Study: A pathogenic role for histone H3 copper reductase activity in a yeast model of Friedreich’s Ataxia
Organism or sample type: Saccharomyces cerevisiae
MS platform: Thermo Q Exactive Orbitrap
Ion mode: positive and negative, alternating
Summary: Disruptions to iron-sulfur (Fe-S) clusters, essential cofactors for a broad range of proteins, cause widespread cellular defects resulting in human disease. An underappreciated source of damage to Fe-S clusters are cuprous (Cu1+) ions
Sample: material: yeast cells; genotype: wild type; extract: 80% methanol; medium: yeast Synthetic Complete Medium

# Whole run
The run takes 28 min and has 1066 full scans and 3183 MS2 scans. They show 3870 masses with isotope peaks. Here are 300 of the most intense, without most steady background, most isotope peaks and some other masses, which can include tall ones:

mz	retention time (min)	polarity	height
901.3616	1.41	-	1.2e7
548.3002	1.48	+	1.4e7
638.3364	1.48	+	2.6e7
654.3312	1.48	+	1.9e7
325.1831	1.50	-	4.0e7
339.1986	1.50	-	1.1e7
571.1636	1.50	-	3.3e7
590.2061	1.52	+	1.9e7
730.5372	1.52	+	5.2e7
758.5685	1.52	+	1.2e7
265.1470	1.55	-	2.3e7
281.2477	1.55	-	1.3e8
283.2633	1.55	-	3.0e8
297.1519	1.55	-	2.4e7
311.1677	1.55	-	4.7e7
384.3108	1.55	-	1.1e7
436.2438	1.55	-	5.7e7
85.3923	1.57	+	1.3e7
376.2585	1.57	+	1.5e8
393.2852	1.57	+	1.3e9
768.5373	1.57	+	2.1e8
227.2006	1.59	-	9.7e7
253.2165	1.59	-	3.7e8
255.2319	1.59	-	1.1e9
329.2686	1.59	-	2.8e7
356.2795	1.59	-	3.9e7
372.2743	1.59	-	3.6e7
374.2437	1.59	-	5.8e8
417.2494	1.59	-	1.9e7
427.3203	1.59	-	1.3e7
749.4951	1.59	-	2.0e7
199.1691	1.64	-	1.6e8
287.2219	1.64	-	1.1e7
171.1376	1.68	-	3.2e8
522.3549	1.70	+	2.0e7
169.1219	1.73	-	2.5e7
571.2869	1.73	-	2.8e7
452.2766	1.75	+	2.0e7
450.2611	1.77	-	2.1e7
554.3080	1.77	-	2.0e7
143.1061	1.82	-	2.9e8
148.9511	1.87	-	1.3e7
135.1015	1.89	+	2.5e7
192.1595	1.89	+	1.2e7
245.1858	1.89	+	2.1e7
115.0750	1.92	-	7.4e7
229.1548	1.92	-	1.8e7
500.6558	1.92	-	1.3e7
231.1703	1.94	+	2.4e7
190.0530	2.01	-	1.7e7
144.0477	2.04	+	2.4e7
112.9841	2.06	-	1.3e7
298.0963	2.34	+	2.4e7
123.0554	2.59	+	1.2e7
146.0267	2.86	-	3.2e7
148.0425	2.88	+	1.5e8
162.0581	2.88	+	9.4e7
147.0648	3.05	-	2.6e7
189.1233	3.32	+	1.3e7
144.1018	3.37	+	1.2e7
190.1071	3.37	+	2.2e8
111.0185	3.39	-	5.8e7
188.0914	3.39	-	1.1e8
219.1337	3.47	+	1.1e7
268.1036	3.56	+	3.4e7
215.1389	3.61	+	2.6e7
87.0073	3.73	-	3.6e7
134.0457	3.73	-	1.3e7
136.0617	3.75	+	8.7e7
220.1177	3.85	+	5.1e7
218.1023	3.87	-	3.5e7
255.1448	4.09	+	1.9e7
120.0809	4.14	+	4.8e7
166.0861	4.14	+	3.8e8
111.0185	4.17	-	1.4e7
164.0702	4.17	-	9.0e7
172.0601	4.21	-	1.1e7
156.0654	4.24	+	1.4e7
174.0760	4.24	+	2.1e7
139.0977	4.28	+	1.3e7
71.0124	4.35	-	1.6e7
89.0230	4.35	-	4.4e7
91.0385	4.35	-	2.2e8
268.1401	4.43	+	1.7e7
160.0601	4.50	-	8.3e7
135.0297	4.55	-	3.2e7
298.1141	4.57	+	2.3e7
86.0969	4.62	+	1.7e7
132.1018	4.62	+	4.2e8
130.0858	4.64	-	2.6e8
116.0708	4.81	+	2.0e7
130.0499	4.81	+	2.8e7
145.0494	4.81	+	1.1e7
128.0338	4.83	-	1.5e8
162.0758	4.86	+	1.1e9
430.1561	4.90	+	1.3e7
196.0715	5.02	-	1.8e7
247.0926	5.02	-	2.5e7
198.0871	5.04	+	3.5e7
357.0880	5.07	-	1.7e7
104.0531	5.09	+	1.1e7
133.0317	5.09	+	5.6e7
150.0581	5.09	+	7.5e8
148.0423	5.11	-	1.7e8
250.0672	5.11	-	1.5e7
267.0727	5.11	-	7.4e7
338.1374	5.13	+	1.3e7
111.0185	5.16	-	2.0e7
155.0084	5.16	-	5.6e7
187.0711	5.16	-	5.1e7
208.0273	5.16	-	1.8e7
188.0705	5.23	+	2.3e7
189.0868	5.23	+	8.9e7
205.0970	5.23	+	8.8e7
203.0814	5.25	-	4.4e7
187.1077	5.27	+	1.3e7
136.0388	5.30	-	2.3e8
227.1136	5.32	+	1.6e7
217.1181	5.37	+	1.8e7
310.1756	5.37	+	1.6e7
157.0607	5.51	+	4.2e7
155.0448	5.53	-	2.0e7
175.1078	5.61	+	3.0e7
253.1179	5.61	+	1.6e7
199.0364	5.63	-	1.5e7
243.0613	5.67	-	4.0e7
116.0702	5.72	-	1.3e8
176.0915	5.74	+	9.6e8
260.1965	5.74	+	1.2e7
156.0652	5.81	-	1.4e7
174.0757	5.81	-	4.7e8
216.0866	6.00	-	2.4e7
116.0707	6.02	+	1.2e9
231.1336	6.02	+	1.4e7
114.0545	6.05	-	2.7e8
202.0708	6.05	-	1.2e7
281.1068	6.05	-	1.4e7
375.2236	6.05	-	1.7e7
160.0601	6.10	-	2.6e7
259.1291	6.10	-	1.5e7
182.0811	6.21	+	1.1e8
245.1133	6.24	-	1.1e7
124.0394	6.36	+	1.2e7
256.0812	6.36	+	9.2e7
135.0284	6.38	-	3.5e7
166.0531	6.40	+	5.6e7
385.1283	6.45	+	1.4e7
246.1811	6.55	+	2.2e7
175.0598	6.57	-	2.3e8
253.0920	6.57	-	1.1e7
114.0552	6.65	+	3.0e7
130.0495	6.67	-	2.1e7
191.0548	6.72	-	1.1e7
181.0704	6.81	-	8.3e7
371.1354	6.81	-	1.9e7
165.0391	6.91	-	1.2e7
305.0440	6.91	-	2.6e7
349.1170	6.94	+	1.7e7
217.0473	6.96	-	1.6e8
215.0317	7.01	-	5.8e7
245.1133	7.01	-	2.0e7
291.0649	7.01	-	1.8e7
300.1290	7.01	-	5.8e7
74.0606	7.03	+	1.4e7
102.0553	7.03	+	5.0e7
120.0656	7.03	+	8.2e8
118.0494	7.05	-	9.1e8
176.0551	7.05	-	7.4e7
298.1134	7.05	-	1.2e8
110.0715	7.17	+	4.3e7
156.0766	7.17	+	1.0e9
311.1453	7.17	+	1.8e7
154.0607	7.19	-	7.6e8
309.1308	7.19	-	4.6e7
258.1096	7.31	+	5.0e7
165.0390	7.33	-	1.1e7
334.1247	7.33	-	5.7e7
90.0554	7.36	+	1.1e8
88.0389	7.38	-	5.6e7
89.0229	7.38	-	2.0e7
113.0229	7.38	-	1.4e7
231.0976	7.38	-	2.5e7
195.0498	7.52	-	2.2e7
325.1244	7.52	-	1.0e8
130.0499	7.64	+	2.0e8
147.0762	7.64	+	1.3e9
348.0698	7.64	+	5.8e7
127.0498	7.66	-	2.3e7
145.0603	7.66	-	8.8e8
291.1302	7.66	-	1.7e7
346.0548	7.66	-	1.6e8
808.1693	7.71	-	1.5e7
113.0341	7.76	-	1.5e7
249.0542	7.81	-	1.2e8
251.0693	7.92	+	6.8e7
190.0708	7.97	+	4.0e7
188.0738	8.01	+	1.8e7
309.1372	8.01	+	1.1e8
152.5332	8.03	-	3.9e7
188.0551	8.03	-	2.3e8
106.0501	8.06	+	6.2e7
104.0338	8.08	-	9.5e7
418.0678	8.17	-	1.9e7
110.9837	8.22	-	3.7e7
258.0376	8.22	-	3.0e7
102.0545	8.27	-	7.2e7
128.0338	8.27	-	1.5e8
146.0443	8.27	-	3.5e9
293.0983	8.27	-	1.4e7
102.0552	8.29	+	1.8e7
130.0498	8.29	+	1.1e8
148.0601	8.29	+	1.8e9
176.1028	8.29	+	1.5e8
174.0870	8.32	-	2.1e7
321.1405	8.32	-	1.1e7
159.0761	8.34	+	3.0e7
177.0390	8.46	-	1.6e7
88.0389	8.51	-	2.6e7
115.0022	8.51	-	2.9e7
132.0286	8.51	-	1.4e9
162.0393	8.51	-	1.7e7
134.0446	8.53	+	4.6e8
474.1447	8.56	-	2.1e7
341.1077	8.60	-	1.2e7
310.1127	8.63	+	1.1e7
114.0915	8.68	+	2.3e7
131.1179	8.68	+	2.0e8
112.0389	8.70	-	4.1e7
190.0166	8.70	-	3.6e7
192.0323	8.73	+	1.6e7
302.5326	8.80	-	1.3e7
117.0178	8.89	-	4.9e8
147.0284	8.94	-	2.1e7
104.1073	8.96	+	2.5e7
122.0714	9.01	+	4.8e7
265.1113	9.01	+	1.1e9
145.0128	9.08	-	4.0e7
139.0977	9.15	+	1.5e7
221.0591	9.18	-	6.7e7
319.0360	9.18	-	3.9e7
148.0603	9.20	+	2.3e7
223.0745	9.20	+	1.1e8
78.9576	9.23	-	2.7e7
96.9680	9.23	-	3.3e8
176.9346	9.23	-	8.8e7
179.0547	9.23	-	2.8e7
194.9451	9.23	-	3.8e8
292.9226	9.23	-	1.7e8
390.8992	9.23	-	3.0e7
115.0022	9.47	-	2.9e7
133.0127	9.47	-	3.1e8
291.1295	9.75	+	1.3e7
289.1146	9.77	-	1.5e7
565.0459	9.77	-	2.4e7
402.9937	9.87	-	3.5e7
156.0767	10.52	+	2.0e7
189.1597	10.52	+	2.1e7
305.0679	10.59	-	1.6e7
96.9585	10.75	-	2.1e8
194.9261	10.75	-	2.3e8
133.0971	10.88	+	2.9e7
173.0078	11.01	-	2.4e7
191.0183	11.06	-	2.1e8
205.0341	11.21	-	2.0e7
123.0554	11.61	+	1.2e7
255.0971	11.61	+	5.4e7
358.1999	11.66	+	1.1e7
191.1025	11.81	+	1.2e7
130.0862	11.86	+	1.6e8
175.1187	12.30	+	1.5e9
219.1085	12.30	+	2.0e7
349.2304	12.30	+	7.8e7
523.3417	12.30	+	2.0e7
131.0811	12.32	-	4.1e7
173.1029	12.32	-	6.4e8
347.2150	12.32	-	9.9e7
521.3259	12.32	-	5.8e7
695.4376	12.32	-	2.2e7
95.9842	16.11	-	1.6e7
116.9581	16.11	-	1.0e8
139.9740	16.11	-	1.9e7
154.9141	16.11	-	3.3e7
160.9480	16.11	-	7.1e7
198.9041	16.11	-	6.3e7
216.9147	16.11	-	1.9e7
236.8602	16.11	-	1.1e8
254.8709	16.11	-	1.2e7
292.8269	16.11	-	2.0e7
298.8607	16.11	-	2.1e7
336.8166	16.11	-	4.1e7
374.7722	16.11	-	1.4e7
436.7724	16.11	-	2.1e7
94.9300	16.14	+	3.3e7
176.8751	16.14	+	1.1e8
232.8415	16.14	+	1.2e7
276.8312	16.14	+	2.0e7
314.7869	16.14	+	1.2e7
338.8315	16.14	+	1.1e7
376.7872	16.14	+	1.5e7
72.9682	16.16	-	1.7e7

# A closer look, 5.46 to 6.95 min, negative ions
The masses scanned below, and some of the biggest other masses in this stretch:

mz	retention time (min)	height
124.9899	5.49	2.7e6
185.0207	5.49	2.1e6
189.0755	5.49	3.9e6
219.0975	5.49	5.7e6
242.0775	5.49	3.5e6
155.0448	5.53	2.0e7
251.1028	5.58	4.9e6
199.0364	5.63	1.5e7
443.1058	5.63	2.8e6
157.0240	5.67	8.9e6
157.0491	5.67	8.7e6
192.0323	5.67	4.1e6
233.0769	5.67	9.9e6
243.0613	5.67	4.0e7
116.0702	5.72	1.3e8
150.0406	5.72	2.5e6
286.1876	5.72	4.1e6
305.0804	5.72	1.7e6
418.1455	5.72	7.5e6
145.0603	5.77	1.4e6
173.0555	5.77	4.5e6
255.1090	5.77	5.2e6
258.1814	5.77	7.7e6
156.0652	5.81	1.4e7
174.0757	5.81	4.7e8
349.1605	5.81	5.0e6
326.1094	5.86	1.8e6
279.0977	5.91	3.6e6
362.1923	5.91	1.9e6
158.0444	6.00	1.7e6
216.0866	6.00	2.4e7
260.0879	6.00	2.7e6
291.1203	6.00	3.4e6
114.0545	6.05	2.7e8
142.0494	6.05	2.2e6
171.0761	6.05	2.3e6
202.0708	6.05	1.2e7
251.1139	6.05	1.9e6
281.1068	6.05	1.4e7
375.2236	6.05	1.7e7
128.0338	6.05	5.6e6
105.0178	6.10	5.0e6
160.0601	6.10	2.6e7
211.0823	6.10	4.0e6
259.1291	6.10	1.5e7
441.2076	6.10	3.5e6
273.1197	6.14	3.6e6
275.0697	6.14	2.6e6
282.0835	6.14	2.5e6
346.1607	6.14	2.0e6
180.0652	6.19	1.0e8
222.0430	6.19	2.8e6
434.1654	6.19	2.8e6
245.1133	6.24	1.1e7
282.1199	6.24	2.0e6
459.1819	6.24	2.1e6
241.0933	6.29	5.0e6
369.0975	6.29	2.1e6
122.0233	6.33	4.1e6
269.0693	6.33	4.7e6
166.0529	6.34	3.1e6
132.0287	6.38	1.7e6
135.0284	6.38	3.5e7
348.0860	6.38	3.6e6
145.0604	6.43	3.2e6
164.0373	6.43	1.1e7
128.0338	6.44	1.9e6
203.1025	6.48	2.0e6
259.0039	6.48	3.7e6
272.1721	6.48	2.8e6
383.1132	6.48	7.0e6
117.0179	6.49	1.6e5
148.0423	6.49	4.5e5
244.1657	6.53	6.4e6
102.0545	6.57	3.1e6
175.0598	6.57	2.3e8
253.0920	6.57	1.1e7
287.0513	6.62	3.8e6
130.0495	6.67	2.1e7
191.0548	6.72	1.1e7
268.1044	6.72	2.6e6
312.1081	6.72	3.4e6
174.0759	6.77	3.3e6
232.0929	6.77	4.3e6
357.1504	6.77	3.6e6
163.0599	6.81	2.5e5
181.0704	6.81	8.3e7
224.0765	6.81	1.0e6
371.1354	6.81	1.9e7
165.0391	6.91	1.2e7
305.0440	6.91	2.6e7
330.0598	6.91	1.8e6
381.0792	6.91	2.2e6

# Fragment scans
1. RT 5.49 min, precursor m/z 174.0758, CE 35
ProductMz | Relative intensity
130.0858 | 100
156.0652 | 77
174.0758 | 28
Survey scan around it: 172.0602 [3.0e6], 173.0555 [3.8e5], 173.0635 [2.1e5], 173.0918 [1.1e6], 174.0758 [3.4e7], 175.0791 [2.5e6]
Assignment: Mass differences fit H2O to 156.0652, CO2 to 130.0858.

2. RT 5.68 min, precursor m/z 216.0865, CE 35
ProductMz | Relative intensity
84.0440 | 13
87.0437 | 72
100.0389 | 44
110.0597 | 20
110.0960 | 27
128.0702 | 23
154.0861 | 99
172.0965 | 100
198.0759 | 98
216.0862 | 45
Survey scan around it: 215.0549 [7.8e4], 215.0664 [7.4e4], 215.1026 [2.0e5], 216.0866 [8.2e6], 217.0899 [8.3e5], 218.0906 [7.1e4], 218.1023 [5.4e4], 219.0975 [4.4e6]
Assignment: Mass differences fit H2O to 198.0759, CO2 to 172.0965, C5H7NO3 to 87.0437, C5H8O4 to 84.0440. Tentative formulas, best first: C9H14NO5-, score 0.96. The first would be C9H15NO5 as [M-H]-. If C9H14NO5-: assigned ions: 198.0759 C9H12NO4-, 172.0965 C8H14NO3-, 154.0861 C8H12NO2-.

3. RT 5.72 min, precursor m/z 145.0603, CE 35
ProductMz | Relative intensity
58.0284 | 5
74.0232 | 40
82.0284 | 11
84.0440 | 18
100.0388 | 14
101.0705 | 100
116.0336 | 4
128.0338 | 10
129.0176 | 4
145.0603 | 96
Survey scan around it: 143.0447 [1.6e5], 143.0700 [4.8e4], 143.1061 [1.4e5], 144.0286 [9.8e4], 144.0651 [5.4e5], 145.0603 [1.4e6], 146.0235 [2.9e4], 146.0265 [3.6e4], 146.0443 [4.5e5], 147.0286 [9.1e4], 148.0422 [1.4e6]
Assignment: Mass differences fit NH3 to 128.0338, CO2 to 101.0705, CH3NO to 100.0388.

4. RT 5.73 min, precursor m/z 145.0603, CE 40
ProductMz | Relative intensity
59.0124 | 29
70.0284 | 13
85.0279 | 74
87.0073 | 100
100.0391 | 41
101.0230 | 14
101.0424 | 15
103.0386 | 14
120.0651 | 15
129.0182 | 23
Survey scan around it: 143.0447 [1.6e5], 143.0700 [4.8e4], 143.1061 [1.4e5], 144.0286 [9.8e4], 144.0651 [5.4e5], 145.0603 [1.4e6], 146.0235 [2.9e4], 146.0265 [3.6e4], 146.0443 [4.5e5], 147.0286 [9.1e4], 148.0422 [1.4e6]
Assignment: Ion formula probably C5H9N2O3-. The call may need more than this one scan.

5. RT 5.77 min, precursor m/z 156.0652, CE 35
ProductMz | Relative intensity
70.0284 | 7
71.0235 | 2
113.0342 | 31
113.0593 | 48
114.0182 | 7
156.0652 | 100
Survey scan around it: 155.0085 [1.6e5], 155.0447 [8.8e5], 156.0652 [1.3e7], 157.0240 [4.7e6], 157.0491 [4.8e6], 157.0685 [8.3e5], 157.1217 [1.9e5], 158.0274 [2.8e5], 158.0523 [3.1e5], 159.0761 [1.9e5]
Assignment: Composition C7H10NO3-; not identified further. Another ion of the same compound would help confirm this.

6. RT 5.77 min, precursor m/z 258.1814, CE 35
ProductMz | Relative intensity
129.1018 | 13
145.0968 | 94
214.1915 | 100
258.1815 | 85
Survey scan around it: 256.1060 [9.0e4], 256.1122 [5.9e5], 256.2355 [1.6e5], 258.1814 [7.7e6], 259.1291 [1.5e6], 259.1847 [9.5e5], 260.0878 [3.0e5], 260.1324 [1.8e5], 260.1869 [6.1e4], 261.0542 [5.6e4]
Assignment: C12H24N3O3-; most likely C12H25N3O3 as [M-H]-. No structure assigned.

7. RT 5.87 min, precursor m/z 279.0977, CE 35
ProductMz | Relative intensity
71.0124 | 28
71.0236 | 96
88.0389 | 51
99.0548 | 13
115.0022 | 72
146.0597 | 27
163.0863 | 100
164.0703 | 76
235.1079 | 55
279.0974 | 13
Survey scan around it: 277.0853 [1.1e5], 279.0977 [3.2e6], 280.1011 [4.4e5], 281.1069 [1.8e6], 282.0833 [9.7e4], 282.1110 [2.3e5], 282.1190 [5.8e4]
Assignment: Likely H-phe-asp-oh, NC(Cc1ccccc1)C(=O)NC(CC(=O)O)C(=O)O or a close isomer (C13H16N2O5, [M-H]-). Likely class: Carboxylic acids and derivatives.
Annotated peaks: 279.0974 C13H15N2O5- (precursor); 235.1079 C12H15N2O3-; 164.0703 C9H10NO2-; 163.0863 C9H11N2O-; 146.0597 C9H8NO-

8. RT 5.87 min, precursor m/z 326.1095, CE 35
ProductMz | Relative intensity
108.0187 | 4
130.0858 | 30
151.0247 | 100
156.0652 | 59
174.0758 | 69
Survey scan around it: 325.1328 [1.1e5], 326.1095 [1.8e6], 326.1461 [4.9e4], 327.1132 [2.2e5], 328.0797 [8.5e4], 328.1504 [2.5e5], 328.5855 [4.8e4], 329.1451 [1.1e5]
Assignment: No annotation.

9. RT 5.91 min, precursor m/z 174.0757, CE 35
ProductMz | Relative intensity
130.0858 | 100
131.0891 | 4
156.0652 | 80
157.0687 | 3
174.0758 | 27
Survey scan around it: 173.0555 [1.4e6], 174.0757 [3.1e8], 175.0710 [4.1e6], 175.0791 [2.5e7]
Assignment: Mass differences fit H2O to 156.0652, CO2 to 130.0858.

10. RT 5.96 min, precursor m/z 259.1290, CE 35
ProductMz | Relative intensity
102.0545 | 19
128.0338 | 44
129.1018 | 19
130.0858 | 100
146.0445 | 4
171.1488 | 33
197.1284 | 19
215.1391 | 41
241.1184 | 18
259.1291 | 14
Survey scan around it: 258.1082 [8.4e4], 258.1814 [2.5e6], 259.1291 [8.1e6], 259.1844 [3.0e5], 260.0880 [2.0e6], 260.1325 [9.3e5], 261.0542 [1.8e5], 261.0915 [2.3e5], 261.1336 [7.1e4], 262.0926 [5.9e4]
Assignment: Ion formula probably C11H19N2O5-. The call may need more than this one scan.

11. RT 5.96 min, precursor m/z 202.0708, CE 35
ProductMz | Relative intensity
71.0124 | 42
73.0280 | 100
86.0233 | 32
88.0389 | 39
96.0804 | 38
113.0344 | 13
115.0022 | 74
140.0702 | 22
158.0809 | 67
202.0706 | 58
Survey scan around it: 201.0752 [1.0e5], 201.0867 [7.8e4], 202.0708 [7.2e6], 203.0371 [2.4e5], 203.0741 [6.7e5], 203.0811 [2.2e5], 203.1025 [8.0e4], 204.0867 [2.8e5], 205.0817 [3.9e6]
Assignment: Ion formula probably C8H12NO5-. The call may need more than this one scan.

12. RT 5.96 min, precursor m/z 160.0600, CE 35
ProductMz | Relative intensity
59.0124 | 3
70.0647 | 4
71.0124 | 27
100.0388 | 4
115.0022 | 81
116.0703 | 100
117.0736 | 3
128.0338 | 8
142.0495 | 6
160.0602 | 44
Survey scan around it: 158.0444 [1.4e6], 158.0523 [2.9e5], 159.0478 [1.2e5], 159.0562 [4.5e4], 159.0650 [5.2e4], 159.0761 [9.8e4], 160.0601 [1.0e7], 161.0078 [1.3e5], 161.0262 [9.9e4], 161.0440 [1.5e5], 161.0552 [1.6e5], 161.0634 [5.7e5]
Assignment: Composition C6H10NO4-; not identified further.

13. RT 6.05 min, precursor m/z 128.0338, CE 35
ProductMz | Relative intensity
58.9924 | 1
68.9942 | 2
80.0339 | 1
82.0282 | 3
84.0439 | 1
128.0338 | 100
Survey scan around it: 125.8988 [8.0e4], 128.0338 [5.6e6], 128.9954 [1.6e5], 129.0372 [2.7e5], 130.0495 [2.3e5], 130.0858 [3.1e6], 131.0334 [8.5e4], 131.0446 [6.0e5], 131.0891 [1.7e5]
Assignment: Mass differences fit CO2 to 84.0439, CH2O2 to 82.0282.

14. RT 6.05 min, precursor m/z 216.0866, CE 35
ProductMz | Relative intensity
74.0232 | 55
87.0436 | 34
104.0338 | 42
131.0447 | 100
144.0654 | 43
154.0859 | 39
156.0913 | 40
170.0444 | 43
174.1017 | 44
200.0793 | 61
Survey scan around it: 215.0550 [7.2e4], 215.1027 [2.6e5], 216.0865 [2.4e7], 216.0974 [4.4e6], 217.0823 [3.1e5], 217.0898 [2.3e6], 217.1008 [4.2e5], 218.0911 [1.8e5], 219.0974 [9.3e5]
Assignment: Ion formula probably C9H14NO5-. Much of the strong signal is not assigned to this ion.

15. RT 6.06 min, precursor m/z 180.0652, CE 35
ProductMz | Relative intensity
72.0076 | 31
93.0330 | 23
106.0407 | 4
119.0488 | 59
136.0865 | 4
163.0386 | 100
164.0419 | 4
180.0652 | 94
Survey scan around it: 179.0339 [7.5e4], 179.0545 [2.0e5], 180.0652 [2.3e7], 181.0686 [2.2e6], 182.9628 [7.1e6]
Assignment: Composition C9H10NO3-; not identified further. A better scan would help confirm this.

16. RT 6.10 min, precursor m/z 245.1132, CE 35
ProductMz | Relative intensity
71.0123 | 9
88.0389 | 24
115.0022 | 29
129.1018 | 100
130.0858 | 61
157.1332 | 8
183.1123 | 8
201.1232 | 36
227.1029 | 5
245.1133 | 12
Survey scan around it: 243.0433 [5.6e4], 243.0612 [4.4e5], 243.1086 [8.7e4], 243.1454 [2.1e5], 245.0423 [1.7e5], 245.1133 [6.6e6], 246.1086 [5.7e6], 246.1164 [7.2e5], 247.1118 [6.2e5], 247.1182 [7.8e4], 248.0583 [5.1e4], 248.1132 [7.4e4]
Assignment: Ion formula probably C10H17N2O5-. The call may need more than this one scan.

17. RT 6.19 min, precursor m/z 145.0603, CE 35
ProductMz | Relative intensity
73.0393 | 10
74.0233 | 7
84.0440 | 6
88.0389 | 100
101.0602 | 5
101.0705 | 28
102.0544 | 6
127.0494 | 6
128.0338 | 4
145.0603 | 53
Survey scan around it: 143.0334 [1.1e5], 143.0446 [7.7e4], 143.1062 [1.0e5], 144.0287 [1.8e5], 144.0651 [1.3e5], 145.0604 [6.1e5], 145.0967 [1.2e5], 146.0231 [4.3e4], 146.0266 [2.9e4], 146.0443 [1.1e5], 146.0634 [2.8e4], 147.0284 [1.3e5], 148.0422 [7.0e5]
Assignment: Ion formula probably C5H9N2O3-. The call may need more than this one scan. Much of the strong signal is not assigned to this ion.

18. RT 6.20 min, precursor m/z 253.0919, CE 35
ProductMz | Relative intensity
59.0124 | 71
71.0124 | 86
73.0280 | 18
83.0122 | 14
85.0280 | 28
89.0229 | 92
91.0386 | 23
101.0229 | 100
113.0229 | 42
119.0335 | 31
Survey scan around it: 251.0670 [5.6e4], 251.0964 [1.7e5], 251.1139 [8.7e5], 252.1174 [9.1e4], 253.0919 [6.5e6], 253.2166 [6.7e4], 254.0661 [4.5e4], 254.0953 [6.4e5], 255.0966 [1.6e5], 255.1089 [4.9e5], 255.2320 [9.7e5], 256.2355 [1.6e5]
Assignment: Ion formula probably C9H17O8-. The call may need more than this one scan. Much of the strong signal is not assigned to this ion.

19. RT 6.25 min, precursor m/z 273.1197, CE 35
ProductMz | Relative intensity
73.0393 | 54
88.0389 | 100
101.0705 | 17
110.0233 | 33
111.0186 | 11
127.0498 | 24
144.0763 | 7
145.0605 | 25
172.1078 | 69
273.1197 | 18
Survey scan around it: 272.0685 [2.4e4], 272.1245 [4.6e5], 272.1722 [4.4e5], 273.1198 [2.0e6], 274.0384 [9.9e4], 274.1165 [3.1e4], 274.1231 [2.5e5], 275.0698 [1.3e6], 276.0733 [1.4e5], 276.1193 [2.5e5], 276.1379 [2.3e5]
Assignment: Ion formula probably C10H17N4O5-.
Annotated peaks: 273.1197 C10H17N4O5- (precursor); 172.1078 C7H14N3O2-; 145.0605 C5H9N2O3-

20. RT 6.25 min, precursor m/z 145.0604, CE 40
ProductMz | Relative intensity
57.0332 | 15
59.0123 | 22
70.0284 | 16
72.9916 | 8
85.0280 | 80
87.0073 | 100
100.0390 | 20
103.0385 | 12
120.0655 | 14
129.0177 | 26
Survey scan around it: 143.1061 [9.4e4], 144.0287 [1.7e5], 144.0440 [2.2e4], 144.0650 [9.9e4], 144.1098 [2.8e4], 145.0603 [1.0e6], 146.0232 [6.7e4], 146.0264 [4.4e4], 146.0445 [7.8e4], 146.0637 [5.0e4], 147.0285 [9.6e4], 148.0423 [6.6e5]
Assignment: Composition C5H9N2O3-; not identified further. A better scan would help confirm this. Much of the strong signal is not assigned to this ion.

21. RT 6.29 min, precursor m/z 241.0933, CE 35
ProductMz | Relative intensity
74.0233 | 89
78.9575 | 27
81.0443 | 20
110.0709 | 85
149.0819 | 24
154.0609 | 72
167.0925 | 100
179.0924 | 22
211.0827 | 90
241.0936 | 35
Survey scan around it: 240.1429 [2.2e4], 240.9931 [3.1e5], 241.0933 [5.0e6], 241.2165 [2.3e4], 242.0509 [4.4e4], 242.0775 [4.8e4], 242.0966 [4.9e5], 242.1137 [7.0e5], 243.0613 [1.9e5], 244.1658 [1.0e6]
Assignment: Likely Ser-His, NC(CO)C(=O)NC(Cc1cnc[nH]1)C(=O)O or a close isomer (C9H14N4O4, [M-H]-). Likely class: Carboxylic acids and derivatives.
Annotated peaks: 241.0936 C9H13N4O4- (precursor); 211.0827 C8H11N4O3-; 179.0924 C8H11N4O-; 167.0925 C7H11N4O-; 154.0609 C6H8N3O2-

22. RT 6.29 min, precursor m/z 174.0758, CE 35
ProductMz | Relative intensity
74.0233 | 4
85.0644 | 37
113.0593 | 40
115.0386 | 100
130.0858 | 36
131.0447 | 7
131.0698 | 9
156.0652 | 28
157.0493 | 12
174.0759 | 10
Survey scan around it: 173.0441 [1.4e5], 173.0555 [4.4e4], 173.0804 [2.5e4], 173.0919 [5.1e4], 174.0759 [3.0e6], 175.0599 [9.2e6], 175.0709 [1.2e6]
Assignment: Ion formula probably C7H12NO4-.

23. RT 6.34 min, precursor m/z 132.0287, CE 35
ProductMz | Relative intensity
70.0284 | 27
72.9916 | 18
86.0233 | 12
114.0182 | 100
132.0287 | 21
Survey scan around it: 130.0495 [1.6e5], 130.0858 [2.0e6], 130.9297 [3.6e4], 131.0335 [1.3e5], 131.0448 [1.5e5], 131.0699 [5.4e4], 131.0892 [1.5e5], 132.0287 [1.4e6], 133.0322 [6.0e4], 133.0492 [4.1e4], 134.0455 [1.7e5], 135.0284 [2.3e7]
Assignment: Mass differences fit H2O to 114.0182, CH2O2 to 86.0233.

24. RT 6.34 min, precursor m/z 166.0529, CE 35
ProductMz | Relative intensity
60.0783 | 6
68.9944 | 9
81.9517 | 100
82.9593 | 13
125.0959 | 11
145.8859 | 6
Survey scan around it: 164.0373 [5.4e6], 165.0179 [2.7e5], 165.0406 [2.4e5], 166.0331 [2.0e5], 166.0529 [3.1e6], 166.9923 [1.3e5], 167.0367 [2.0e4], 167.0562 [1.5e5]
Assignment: Ion formula probably C5H12NO3S-. Another ion of the same compound would help confirm this. Much of the strong signal is not assigned to this ion.

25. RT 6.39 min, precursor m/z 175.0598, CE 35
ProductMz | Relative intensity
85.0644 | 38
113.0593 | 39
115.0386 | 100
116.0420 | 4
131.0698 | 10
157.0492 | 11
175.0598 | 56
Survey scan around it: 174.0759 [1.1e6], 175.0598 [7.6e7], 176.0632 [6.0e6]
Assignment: Ion formula probably C7H11O5-. The call may need more than this one scan.

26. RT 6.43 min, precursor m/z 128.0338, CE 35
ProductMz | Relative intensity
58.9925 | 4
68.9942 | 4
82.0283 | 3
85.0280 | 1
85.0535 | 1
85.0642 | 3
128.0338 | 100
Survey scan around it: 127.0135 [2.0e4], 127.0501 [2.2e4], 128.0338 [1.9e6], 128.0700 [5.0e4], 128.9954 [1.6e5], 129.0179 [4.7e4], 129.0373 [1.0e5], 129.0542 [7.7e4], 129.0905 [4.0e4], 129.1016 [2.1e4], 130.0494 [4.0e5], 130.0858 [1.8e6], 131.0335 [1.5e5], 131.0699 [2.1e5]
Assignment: Mass differences fit HNCO to 85.0280, CH2O2 to 82.0283.

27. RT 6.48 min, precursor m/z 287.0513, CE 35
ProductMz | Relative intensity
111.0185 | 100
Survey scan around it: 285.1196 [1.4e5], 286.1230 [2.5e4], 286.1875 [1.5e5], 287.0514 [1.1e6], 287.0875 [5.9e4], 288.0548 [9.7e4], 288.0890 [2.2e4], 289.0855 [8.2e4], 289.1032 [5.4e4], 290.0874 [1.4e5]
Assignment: Ion formula probably C10H11N2O8-. A better scan would help confirm this.

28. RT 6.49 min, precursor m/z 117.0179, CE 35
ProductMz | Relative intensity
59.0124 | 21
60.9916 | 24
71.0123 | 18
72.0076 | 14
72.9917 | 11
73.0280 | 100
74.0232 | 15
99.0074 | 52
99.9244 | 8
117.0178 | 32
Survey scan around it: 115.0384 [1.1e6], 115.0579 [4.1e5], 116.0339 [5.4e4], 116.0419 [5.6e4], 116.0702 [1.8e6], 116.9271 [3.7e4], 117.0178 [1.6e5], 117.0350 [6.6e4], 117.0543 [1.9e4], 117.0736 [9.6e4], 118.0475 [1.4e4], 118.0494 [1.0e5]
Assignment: Mass differences fit H2O to 99.0074, CO2 to 73.0280. The spectrum may be mixed.

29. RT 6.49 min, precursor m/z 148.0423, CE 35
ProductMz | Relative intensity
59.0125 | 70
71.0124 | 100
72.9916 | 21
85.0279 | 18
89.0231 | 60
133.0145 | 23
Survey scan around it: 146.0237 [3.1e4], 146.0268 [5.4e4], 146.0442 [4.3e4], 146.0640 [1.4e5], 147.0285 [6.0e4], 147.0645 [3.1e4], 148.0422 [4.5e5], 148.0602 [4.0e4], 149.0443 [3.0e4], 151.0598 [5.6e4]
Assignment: Ion formula probably C5H10NO2S-.

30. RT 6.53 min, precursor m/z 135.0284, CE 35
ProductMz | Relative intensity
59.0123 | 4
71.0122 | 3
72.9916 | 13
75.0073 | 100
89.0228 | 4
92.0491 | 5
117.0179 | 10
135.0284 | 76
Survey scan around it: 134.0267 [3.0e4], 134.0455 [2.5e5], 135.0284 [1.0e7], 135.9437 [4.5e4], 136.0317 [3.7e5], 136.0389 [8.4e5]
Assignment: Composition C4H7O5-; not identified further. Much of the strong signal is not assigned to this ion.

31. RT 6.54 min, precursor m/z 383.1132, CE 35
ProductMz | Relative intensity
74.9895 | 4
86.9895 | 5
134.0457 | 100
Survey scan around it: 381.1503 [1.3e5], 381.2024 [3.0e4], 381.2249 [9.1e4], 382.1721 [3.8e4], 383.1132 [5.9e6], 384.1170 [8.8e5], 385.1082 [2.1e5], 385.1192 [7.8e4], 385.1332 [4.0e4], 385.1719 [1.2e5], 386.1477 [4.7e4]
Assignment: Level 2: S-adenosylhomocysteine | C14H20N6O5S | [M-H]- | Nc1ncnc2c1ncn2C1OC(CSCCC(N)C(=O)O)C(O)C1O. Compound class: Nucleosides, nucleotides, and analogues > 5-deoxyribonucleosides.
Annotated peaks: 134.0457 C4H8NO4-

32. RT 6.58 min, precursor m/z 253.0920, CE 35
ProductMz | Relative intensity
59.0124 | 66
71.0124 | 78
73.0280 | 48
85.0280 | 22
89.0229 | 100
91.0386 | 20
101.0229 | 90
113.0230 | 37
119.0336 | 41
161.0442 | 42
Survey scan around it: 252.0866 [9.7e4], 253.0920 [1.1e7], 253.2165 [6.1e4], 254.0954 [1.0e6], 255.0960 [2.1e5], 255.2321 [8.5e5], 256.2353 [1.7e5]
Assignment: Mass differences fit C6H10O5 to 91.0386, C6H12O6 to 73.0280.

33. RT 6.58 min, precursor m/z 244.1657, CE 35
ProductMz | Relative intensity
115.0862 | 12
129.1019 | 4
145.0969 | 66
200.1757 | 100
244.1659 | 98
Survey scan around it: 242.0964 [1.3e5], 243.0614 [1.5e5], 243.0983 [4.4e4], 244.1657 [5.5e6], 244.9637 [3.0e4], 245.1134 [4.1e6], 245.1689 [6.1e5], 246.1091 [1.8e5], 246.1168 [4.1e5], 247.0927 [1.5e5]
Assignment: Tentatively Valyllysine, CC(C)C(N)C(=O)NC(CCCCN)C(=O)O or a related isomer (C11H23N3O3, [M-H]-). Likely class: Carboxylic acids and derivatives.
Annotated peaks: 244.1659 C11H22N3O3- (precursor); 200.1757 C10H22N3O-; 145.0969 C6H13N2O2-

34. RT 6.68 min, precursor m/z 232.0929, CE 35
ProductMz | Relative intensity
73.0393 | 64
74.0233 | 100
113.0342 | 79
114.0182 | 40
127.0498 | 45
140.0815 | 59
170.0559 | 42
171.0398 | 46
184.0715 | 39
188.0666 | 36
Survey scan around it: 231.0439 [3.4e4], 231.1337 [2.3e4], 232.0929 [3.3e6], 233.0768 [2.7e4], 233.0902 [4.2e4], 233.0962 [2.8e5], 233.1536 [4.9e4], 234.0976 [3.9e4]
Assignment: C8H14N3O5-; most likely C8H15N3O5 as [M-H]-. No structure assigned.

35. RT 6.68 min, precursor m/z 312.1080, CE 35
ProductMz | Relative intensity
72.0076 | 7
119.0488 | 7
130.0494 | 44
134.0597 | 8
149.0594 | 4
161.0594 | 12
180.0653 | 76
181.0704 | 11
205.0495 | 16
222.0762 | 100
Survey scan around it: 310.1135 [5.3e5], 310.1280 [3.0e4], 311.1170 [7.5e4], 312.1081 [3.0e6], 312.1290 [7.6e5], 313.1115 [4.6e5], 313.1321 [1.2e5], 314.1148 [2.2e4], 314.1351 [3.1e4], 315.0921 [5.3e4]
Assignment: Ion formula probably C14H18NO7-.
Annotated peaks: 222.0762 C11H12NO4-; 205.0495 C11H9O4-; 180.0653 C9H10NO3-; 161.0594 C10H9O2-; 149.0594 C9H9O2-

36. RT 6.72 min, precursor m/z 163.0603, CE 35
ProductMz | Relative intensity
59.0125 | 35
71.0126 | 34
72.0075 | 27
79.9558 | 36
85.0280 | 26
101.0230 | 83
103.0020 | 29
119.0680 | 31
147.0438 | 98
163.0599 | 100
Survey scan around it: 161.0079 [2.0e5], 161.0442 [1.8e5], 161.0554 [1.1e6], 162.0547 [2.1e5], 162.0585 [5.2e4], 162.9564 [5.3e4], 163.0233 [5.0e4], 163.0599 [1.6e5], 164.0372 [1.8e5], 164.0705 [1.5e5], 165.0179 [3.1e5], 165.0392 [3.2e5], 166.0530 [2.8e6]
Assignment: Ion formula probably C6H11O5-.

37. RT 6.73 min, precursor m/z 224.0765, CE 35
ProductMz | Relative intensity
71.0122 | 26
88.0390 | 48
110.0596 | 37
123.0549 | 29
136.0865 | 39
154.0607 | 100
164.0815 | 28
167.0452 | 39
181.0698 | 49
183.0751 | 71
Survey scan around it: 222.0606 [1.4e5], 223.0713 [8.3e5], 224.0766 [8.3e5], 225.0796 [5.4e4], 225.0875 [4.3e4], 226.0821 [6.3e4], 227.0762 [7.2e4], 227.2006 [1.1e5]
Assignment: Ion formula probably C7H14NO7-. A better scan would help confirm this. Much of the strong signal is not assigned to this ion.

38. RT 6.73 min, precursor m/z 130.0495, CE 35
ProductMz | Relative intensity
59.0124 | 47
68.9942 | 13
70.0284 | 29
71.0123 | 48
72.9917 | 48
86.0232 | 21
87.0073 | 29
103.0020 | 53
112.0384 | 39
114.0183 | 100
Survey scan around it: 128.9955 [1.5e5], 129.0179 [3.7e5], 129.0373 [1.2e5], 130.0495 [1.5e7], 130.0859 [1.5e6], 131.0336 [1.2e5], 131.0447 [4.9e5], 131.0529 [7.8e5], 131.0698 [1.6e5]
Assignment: Mass differences fit H2O to 112.0384, C2H4O2 to 70.0284. Low-mass fragments fit 114.0183 C4H4NO3-.

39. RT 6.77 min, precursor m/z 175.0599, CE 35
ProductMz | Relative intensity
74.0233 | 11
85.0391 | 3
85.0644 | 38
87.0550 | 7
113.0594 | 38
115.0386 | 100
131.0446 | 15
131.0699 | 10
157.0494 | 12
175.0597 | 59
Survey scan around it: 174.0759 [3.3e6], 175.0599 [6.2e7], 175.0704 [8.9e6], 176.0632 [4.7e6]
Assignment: Ion formula probably C7H11O5-. The call may need more than this one scan.

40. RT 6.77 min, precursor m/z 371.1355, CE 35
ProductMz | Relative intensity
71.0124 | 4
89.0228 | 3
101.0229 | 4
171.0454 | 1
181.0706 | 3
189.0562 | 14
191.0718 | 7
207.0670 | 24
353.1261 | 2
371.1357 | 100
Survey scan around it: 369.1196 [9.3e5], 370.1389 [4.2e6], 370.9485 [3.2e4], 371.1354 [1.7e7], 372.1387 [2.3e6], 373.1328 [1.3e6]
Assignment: Ion formula probably C14H24FO10-.
Annotated peaks: 371.1357 C14H24FO10- (precursor); 353.1261 C14H22FO9-; 191.0718 C8H12FO4-; 181.0706 C6H13O6-

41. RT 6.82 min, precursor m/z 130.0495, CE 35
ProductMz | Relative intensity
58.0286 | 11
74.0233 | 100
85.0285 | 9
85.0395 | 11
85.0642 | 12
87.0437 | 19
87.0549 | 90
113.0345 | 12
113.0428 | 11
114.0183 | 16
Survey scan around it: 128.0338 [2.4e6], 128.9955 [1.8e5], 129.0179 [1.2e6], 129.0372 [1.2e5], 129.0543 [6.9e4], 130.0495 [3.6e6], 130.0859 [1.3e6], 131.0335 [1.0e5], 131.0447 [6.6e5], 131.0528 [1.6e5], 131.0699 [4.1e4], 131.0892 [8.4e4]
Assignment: Mass differences fit HNCO to 87.0437. Low-mass fragments fit 85.0395 C3H5N2O-, 58.0286 C2H4NO-.

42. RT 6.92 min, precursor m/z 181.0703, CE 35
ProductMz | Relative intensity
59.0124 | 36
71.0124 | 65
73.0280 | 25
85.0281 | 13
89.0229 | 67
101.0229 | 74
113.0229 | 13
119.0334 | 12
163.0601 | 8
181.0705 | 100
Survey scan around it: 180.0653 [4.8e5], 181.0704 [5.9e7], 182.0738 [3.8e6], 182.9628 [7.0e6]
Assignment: Ion formula probably C6H13O6-. May be an in-source fragment.

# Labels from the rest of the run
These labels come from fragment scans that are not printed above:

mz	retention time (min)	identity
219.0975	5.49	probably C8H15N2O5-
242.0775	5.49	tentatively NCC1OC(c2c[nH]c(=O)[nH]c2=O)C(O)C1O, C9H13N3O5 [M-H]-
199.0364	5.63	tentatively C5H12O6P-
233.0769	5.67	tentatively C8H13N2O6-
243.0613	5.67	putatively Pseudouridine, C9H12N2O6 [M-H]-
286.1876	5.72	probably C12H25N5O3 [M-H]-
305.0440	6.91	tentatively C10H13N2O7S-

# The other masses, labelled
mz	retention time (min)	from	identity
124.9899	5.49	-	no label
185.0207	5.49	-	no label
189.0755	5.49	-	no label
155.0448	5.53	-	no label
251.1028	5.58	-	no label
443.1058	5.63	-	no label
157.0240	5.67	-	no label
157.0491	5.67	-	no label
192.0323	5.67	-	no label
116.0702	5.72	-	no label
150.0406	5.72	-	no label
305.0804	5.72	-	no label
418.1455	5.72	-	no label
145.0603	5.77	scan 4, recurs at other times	tentatively C5H9N2O3- (perhaps background, or a peak's tail)
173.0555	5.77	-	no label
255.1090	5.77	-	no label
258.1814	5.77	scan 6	probably C12H25N3O3 [M-H]-
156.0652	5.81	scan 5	probably C7H10NO3-
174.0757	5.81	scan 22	tentatively C7H12NO4-
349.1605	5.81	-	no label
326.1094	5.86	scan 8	no label
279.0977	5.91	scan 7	likely H-phe-asp-oh or an isomer, C13H16N2O5 [M-H]-
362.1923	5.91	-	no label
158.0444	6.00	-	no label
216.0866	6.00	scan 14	tentatively C9H14NO5- (the spectrum may be mixed)
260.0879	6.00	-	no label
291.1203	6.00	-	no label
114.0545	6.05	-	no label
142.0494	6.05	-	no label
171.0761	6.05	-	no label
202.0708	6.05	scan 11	tentatively C8H12NO5-
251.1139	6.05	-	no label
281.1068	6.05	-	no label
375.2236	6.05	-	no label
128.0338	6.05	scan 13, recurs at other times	no label (perhaps background, or a peak's tail)
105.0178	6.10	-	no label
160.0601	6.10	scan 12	probably C6H10NO4-
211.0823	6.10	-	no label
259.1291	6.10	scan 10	tentatively C11H19N2O5-
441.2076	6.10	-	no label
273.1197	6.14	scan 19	tentatively C10H17N4O5-
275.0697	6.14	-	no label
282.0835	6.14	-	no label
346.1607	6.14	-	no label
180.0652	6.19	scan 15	probably C9H10NO3-
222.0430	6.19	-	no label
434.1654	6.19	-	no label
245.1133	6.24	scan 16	tentatively C10H17N2O5-
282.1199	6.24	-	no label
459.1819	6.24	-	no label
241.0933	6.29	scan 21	likely Ser-His or an isomer, C9H14N4O4 [M-H]-
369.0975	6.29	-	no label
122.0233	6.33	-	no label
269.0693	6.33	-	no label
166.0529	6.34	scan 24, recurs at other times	tentatively C5H12NO3S- (the spectrum may be mixed) (perhaps background, or a peak's tail)
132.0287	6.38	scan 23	no label
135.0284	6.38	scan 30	probably C4H7O5- (the spectrum may be mixed)
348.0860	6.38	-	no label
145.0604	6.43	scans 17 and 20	tentatively C5H9N2O3- (the spectrum may be mixed)
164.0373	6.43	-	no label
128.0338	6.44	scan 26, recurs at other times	no label (perhaps background, or a peak's tail)
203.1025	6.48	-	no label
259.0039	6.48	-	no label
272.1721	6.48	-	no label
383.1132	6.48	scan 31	putatively S-adenosylhomocysteine, C14H20N6O5S [M-H]-
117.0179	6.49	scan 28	no label
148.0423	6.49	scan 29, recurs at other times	tentatively C5H10NO2S- (perhaps background, or a peak's tail)
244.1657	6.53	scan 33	tentatively Valyllysine or an isomer, C11H23N3O3 [M-H]-
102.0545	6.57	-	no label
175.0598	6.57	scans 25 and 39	tentatively C7H11O5-
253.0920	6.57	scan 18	tentatively C9H17O8- (the spectrum may be mixed)
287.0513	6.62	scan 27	tentatively C10H11N2O8-
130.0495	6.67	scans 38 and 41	no label
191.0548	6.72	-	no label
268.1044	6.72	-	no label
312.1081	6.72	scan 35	tentatively C14H18NO7-
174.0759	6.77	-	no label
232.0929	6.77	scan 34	probably C8H15N3O5 [M-H]-
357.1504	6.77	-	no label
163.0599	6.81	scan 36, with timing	C6H11O5-, probably an in-source fragment of the molecule that gives 181.0704 (tentatively C6H13O6-)
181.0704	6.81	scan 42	tentatively C6H13O6-
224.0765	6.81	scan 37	tentatively C7H14NO7- (the spectrum may be mixed)
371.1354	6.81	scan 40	tentatively C14H24FO10-
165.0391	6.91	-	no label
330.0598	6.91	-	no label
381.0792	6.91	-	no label